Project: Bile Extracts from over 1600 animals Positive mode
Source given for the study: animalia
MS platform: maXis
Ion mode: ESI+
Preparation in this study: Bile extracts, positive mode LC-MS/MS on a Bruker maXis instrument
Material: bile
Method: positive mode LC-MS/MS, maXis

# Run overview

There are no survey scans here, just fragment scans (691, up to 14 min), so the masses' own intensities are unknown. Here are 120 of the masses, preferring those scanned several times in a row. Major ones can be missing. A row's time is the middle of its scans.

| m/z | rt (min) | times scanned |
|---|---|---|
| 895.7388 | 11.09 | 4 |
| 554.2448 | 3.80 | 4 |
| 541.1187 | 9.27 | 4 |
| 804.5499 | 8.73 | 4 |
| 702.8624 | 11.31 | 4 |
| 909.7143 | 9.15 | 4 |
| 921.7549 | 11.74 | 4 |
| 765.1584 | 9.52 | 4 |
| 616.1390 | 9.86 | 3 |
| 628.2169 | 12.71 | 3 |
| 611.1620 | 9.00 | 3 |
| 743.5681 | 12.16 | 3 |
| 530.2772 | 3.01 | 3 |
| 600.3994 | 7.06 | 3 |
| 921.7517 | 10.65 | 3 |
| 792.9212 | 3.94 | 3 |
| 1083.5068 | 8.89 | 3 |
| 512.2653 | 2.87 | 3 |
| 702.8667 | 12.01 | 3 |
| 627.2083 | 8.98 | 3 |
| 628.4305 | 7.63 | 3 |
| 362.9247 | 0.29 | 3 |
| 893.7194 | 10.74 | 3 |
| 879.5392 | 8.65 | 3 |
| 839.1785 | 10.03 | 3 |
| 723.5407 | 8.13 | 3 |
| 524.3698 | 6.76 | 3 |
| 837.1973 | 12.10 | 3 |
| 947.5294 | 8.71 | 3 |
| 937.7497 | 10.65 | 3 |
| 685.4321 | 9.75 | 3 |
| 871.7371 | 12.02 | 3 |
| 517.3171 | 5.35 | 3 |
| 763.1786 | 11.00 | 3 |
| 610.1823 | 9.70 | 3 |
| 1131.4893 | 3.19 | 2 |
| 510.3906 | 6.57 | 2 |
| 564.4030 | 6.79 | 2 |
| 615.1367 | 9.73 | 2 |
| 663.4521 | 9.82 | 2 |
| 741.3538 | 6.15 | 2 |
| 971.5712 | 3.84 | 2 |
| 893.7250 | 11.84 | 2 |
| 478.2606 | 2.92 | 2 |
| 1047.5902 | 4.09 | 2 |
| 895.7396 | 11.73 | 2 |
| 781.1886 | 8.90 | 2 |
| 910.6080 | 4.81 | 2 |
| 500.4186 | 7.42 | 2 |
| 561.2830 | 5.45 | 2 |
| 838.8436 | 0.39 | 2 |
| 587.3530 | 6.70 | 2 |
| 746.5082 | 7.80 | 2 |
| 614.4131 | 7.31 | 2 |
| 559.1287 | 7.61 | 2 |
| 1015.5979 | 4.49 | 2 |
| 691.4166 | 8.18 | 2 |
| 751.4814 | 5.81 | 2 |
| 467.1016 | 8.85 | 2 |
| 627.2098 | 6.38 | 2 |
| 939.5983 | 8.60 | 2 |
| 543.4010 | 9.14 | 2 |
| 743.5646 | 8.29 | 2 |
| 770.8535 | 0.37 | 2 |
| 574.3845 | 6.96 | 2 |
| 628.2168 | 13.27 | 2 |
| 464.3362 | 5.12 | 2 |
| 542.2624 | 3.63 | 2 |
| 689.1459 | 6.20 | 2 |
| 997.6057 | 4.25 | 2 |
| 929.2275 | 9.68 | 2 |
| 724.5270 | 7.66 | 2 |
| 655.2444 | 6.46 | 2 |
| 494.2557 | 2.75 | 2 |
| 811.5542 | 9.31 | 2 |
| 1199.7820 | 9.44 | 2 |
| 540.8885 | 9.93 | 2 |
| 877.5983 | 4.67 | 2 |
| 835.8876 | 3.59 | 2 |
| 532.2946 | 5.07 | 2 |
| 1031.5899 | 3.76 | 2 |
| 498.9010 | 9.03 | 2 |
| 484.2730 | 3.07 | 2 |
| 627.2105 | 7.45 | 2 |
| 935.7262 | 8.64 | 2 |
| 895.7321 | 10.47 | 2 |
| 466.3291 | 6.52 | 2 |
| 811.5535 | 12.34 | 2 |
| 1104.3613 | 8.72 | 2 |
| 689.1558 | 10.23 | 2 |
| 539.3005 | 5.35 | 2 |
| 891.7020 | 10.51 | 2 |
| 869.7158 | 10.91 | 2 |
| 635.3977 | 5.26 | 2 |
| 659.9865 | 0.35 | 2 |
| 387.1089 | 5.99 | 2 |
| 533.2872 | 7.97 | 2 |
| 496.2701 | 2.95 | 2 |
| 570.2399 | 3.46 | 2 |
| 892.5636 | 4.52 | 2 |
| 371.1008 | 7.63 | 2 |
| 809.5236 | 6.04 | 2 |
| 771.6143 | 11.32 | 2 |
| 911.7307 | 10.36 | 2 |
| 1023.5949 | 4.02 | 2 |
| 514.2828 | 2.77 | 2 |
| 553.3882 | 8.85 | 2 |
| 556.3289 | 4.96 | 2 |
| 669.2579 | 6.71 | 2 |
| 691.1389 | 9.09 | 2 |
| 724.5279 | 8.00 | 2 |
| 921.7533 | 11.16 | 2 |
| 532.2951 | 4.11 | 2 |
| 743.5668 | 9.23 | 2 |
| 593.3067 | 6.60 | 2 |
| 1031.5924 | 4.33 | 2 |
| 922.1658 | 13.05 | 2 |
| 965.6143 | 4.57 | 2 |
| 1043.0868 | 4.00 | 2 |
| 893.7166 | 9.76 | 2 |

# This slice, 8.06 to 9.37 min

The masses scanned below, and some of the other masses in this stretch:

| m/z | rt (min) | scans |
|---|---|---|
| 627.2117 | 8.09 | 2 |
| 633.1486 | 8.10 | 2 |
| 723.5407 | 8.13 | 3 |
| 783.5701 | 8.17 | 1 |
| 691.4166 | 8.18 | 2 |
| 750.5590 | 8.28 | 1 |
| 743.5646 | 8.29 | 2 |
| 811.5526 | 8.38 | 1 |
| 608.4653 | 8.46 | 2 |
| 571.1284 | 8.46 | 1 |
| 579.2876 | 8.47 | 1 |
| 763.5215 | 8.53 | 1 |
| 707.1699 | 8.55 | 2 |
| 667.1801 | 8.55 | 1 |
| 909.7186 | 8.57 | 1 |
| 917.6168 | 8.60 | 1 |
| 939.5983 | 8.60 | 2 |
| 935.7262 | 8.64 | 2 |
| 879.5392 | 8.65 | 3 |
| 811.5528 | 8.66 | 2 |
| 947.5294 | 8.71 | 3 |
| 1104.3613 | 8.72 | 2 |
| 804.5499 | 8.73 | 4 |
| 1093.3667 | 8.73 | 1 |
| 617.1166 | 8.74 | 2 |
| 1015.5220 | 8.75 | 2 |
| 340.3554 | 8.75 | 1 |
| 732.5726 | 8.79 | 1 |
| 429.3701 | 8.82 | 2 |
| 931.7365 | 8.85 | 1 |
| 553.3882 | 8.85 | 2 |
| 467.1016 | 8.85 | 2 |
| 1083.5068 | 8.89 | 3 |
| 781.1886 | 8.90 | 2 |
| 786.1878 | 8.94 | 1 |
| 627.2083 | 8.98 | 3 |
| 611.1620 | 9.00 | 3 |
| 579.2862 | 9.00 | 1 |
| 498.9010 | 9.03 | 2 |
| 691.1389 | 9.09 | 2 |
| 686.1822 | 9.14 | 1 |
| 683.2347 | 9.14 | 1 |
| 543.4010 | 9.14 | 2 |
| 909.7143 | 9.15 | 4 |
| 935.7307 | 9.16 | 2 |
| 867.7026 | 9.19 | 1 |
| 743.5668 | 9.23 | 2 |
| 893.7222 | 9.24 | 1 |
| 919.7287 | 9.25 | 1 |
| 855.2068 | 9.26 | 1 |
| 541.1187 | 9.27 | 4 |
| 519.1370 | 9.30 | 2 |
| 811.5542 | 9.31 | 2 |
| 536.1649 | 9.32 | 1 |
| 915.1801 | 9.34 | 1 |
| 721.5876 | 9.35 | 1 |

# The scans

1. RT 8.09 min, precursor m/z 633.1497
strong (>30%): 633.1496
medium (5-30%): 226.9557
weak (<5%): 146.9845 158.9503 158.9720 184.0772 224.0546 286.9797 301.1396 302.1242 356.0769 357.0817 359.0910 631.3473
Likely siloxane background ion. This scan alone may not settle the call. Confidence 0.93.

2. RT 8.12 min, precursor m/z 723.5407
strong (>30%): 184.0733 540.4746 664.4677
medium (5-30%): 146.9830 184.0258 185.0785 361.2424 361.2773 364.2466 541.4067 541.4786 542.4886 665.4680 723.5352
Tentative composition C39H77N2NaO6P+. Confidence 0.81.
Fragment ions:
146.9830: C4H4O4P+
541.4067: C28H59N2NaO4P+
664.4677: C36H68NNaO6P+ (C3H9N lost)
723.5352: C39H77N2NaO6P+ (precursor)

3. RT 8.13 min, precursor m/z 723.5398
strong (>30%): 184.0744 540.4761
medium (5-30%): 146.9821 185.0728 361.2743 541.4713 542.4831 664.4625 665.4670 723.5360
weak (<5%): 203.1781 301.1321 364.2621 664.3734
Composition C39H77N2NaO6P+; not identified further. Confidence 0.99.
Fragment ions:
146.9821: C2H5NaO4P+
664.4625: C36H68NNaO6P+ (C3H9N lost)
665.4670: C35H67N2NaO6P+ (C4H10 lost)
723.5360: C39H77N2NaO6P+ (precursor)

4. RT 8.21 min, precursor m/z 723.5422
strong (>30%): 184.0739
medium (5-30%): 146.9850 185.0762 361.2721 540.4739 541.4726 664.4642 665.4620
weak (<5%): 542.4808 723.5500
Composition C39H77N2NaO6P+; not identified further. Confidence 0.99.
Fragment ions:
146.9850: C4H4O4P+
664.4642: C36H68NNaO6P+ (C3H9N lost)
665.4620: C35H67N2NaO6P+ (C4H10 lost)

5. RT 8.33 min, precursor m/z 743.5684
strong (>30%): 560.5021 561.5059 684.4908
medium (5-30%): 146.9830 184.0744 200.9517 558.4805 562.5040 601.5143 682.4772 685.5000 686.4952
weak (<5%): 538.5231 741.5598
Probably SM 34:0;O3, C39H81N2O7P, as [M+Na]+. Confidence 0.85.
Fragment ions:
146.9830: C4H4O4P+
684.4908: C36H72NNaO7P+ (C3H9N lost)

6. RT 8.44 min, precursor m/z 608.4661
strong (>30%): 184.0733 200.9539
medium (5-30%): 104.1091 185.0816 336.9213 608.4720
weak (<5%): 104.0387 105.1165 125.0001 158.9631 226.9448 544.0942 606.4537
Probably LPC 24:0, C32H66NO7P, as [M+H]+. This scan alone may not settle the call. Confidence 0.84.
Fragment ions:
125.0001: C2H6O4P+
184.0733: C5H15NO4P+
185.0816: C9H13O4+

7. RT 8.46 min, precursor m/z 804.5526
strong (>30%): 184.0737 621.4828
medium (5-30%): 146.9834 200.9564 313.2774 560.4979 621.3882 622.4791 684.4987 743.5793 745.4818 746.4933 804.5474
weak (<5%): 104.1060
Probably PC 38:7, C46H78NO8P, as [M+H]+. Confidence 0.89.
Fragment ions:
104.1060: C5H14NO+
146.9834: C4H4O4P+
184.0737: C5H15NO4P+
621.3882: C35H58O7P+
745.4818: C43H70O8P+ (C3H9N lost)
804.5474: C46H79NO8P+ (precursor)

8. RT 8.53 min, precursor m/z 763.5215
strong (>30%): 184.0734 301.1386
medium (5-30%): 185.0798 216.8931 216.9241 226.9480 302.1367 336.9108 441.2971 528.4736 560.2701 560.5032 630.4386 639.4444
Ion C39H76N2O10P+, likely [M+NH4]+ of C39H72NO10P; structure open. Confidence 0.76.
Fragment ions:
184.0734: C5H15NO4P+
185.0798: C9H13O4+
560.5032: C36H66NO3+
630.4386: C37H60NO7+

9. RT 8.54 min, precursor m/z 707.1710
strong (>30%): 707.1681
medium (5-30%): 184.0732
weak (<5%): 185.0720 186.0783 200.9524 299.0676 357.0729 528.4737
Likely siloxane background ion. This scan alone may not settle the call. Confidence 0.93.

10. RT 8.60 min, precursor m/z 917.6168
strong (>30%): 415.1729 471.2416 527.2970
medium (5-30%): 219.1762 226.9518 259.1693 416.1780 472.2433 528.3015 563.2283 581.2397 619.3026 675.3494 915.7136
Tentatively CC(C)(C)c1cc(CCC(=O)OCC(CO)(COC(=O)CCc2cc(C(C)(C)C)c(O)c(C(C)(C)C)c2)COC(=O)CCc2cc(C(C)(C)C)c(O)c(C(C)(C)C)c2)cc(C(C)(C)C)c1O (C56H84O10, [M+H]+). This scan alone may not settle the call. Confidence 0.67.
Fragment ions:
259.1693: C17H23O2+
415.1729: C23H27O7+
527.2970: C31H43O7+
563.2283: C32H35O9+
581.2397: C32H37O10+
675.3494: C40H51O9+
Candidates for C56H84O10 [M+H]+, with the chance of each:
CC(C)(C)c1cc(CCC(=O)OCC(CO)(COC(=O)CCc2cc(C(C)(C)C)c(O)c(C(C)(C)C)c2)COC(=O)CCc2cc(C(C)(C)C)c(O)c(C(C)(C)C)c2)cc(C(C)(C)C)c1O, p=67%
none of these, p=33%

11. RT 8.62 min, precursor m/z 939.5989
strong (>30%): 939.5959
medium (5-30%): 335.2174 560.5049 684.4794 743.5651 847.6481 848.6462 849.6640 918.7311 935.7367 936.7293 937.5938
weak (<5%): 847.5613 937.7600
Comes out with scan 10, and together they fit one molecule, C56H84O10, as [M+H]+ there and [M+Na]+ here. Going by this scan only: Tentative composition C49H89NaO13P+. This scan alone may not settle the call.

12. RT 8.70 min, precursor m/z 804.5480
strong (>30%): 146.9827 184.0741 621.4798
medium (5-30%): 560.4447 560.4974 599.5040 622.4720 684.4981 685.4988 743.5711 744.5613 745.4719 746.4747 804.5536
Probably PC 38:7, C46H78NO8P, as [M+H]+. Confidence 0.76.
Fragment ions:
146.9827: C4H4O4P+
599.5040: C39H67O4+
746.4747: C42H69NO8P+ (C4H10 lost)
804.5536: C46H79NO8P+ (precursor)

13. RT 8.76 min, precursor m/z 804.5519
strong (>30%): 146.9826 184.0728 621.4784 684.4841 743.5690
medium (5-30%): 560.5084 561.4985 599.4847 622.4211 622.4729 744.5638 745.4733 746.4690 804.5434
Probably PC 38:7, C46H78NO8P, as [M+H]+. Confidence 0.76.
Fragment ions:
146.9826: C4H4O4P+
184.0728: C5H15NO4P+
622.4211: C35H61NO6P+
745.4733: C43H70O8P+ (C3H9N lost)
746.4690: C42H69NO8P+ (C4H10 lost)
804.5434: C46H79NO8P+ (precursor)

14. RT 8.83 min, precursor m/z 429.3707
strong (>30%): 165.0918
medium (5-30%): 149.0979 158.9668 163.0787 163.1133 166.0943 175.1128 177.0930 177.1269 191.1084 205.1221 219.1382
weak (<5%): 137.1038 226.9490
Composition C29H49O2+; not identified further. Confidence 0.98.
Fragment ions:
165.0918: C10H13O2+
175.1128: C12H15O+
177.1269: C12H17O+
205.1221: C13H17O2+
219.1382: C14H19O2+
Candidates for C29H48O2 [M+H]+, with the chance of each:
Cc1c(C)c2c(c(C)c1O)CCC(C)(C=CCC(C)CCCC(C)CCCC(C)C)O2, p=26%
none of these, p=74%

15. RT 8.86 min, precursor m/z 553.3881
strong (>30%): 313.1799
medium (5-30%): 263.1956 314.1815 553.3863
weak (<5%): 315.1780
Ion C30H58NaO5S+, likely [M+Na]+ of C30H58O5S; structure open. Confidence 0.71.
Fragment ions:
263.1956: C15H28NaO2+
313.1799: C15H30NaO3S+
553.3863: C30H58NaO5S+ (precursor)
Candidates for C30H58O5S [M+Na]+, with the chance of each:
Didodecyl 3,3'-sulphinylbispropionate, CCCCCCCCCCCCOC(=O)CC[S+]([O-])CCC(=O)OCCCCCCCCCCCC, p=37%
none of these, p=63%

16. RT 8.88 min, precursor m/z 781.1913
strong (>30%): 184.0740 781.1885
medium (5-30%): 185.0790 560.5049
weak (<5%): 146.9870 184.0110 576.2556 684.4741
Likely siloxane background ion. This scan alone may not settle the call. Confidence 0.93.

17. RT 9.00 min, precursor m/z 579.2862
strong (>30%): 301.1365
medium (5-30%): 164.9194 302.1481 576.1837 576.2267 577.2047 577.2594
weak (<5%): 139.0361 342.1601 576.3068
Tentative composition C32H44NaO8+. This scan alone may not settle the call. Much of the strong signal is not assigned to this ion.

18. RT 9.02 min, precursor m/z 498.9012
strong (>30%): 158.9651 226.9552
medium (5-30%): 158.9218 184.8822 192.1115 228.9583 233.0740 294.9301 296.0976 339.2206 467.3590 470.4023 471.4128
Likely salt cluster ion. This scan alone may not settle the call. Confidence 0.78.

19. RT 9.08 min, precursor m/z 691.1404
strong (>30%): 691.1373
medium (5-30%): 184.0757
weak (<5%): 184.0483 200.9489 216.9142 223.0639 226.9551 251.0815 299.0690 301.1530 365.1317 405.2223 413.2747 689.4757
Likely inorganic or metal-containing ion. This scan alone may not settle the call. Confidence 0.75.

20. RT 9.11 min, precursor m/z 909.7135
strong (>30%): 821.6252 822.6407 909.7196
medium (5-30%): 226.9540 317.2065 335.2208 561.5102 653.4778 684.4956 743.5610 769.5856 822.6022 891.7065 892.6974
Tentative composition C55H98NaO8+.
Fragment ions:
317.2065: C18H30NaO3+
561.5102: C33H69O6+
653.4778: C39H66NaO6+
821.6252: C50H86NaO7+ (C5H12O lost)
891.7065: C55H96NaO7+ (H2O lost)
909.7196: C55H98NaO8+ (precursor)

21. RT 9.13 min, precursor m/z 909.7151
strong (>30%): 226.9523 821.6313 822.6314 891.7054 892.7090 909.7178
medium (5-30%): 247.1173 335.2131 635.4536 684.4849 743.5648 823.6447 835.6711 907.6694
Tentative composition C55H98NaO8+.
Fragment ions:
247.1173: C11H19O6+
821.6313: C50H86NaO7+ (C5H12O lost)
835.6711: C52H92NaO6+ (C3H6O2 lost)
891.7054: C55H96NaO7+ (H2O lost)
909.7178: C55H98NaO8+ (precursor)

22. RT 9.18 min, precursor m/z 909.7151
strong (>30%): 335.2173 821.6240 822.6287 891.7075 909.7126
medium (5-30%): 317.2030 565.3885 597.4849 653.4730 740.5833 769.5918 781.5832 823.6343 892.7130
Tentative composition C55H98NaO8+.
Fragment ions:
335.2173: C18H32NaO4+
565.3885: C34H54NaO5+
653.4730: C39H66NaO6+
821.6240: C50H86NaO7+ (C5H12O lost)
891.7075: C55H96NaO7+ (H2O lost)
909.7126: C55H98NaO8+ (precursor)

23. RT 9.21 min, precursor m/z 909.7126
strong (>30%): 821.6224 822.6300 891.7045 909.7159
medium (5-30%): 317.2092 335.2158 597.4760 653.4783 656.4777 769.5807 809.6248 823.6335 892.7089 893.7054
Tentative composition C55H98NaO8+.
Fragment ions:
597.4760: C35H65O7+
653.4783: C39H66NaO6+
809.6248: C49H86NaO7+
821.6224: C50H86NaO7+ (C5H12O lost)
891.7045: C55H96NaO7+ (H2O lost)
909.7159: C55H98NaO8+ (precursor)

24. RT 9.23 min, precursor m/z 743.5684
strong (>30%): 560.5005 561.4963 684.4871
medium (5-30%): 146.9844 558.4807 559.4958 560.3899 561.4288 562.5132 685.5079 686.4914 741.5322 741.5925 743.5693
Probably SM 34:0;O3, C39H81N2O7P, as [M+Na]+. Confidence 0.80.
Fragment ions:
146.9844: C4H4O4P+
684.4871: C36H72NNaO7P+ (C3H9N lost)
685.5079: C37H75NaO7P+ (C2H6N2 lost)
743.5693: C39H81N2NaO7P+ (precursor)

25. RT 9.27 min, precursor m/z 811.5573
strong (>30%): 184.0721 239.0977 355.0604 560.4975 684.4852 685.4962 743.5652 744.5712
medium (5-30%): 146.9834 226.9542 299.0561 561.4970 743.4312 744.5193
Ion C44H80N2O9P+, likely [M+NH4]+ of C44H76NO9P; structure open. Confidence 0.76.
Fragment ions:
146.9834: C4H4O4P+
184.0721: C5H15NO4P+
744.5193: C40H75NO9P+ (C4H5N lost)

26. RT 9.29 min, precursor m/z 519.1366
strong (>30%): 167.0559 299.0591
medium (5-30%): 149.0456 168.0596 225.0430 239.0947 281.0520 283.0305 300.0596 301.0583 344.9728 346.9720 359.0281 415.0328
Likely siloxane background ion. Confidence 0.95.

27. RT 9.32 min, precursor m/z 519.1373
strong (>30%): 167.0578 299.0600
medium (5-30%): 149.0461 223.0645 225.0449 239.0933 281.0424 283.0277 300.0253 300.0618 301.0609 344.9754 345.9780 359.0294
Likely siloxane background ion. Confidence 0.95.

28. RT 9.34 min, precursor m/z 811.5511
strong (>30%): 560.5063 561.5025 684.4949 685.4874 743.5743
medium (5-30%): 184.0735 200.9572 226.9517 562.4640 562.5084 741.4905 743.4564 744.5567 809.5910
A weak lead: PC 36:6;O, C44H76NO9P, [M+NH4]+. This scan alone may not settle the call. Confidence 0.67.
Fragment ions:
184.0735: C5H15NO4P+
684.4949: C38H71NO7P+
685.4874: C37H70N2O7P+
741.4905: C43H70N2O6P+
744.5567: C41H79NO8P+ (C3HNO lost)

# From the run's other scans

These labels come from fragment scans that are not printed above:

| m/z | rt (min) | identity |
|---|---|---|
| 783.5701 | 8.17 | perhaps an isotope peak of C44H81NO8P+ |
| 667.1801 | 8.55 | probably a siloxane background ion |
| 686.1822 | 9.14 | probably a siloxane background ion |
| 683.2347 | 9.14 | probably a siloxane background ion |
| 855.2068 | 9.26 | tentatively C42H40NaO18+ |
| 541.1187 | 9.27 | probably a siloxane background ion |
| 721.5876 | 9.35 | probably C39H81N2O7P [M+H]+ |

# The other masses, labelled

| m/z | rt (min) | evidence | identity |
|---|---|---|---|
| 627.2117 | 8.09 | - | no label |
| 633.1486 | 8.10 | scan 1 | probably a siloxane background ion |
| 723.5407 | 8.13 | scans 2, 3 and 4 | tentatively C39H77N2NaO6P+ |
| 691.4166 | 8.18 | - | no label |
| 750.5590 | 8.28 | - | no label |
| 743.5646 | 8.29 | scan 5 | likely SM 34:0;O3, C39H81N2O7P [M+Na]+ |
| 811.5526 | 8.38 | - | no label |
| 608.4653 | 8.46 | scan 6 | likely LPC 24:0, C32H66NO7P [M+H]+ |
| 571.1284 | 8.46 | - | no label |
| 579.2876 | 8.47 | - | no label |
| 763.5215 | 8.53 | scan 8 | probably C39H72NO10P [M+NH4]+ |
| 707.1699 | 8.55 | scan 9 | probably a siloxane background ion |
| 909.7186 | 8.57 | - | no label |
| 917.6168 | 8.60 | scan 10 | tentatively CC(C)(C)c1cc(CCC(=O)OCC(CO)(COC(=O)CCc2cc(C(C)(C)C)c(O)c(C(C)(C)C)c2)COC(=O)CCc2cc(C(C)(C)C)c(O)c(C(C)(C)C)c2)cc(C(C)(C)C)c1O, C56H84O10 [M+H]+, usually a lab contaminant |
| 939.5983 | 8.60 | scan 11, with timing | tentatively C49H89NaO13P+, though it may just be [M+Na]+ of the molecule that gives 917.6168 (C56H84O10), usually a lab contaminant |
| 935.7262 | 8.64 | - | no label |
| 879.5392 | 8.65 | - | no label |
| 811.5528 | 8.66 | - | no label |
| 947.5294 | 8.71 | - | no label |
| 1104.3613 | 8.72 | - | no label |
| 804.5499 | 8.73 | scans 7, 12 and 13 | likely PC 38:7, C46H78NO8P [M+H]+ |
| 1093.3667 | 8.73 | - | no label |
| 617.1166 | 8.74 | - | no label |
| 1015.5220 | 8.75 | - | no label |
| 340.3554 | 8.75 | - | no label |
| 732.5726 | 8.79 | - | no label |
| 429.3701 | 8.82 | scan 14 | C29H49O2+ |
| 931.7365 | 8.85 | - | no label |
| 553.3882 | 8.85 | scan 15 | probably C30H58O5S [M+Na]+ |
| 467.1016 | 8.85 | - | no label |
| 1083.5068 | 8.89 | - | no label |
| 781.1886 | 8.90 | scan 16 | probably a siloxane background ion |
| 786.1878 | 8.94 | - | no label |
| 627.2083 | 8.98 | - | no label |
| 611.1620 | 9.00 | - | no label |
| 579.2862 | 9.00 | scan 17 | tentatively C32H44NaO8+ (the spectrum may be mixed) |
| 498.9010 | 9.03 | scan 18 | probably a salt cluster ion |
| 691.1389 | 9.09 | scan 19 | probably an inorganic or metal-containing ion |
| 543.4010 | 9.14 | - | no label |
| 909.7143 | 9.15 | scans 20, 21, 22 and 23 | tentatively C55H98NaO8+ |
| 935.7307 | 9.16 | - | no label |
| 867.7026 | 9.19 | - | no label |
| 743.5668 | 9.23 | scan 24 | likely SM 34:0;O3, C39H81N2O7P [M+Na]+ |
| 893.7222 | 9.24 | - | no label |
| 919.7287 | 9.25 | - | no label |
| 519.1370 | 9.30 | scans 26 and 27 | probably a siloxane background ion |
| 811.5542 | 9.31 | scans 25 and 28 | tentatively PC 36:6;O, C44H76NO9P [M+NH4]+ |
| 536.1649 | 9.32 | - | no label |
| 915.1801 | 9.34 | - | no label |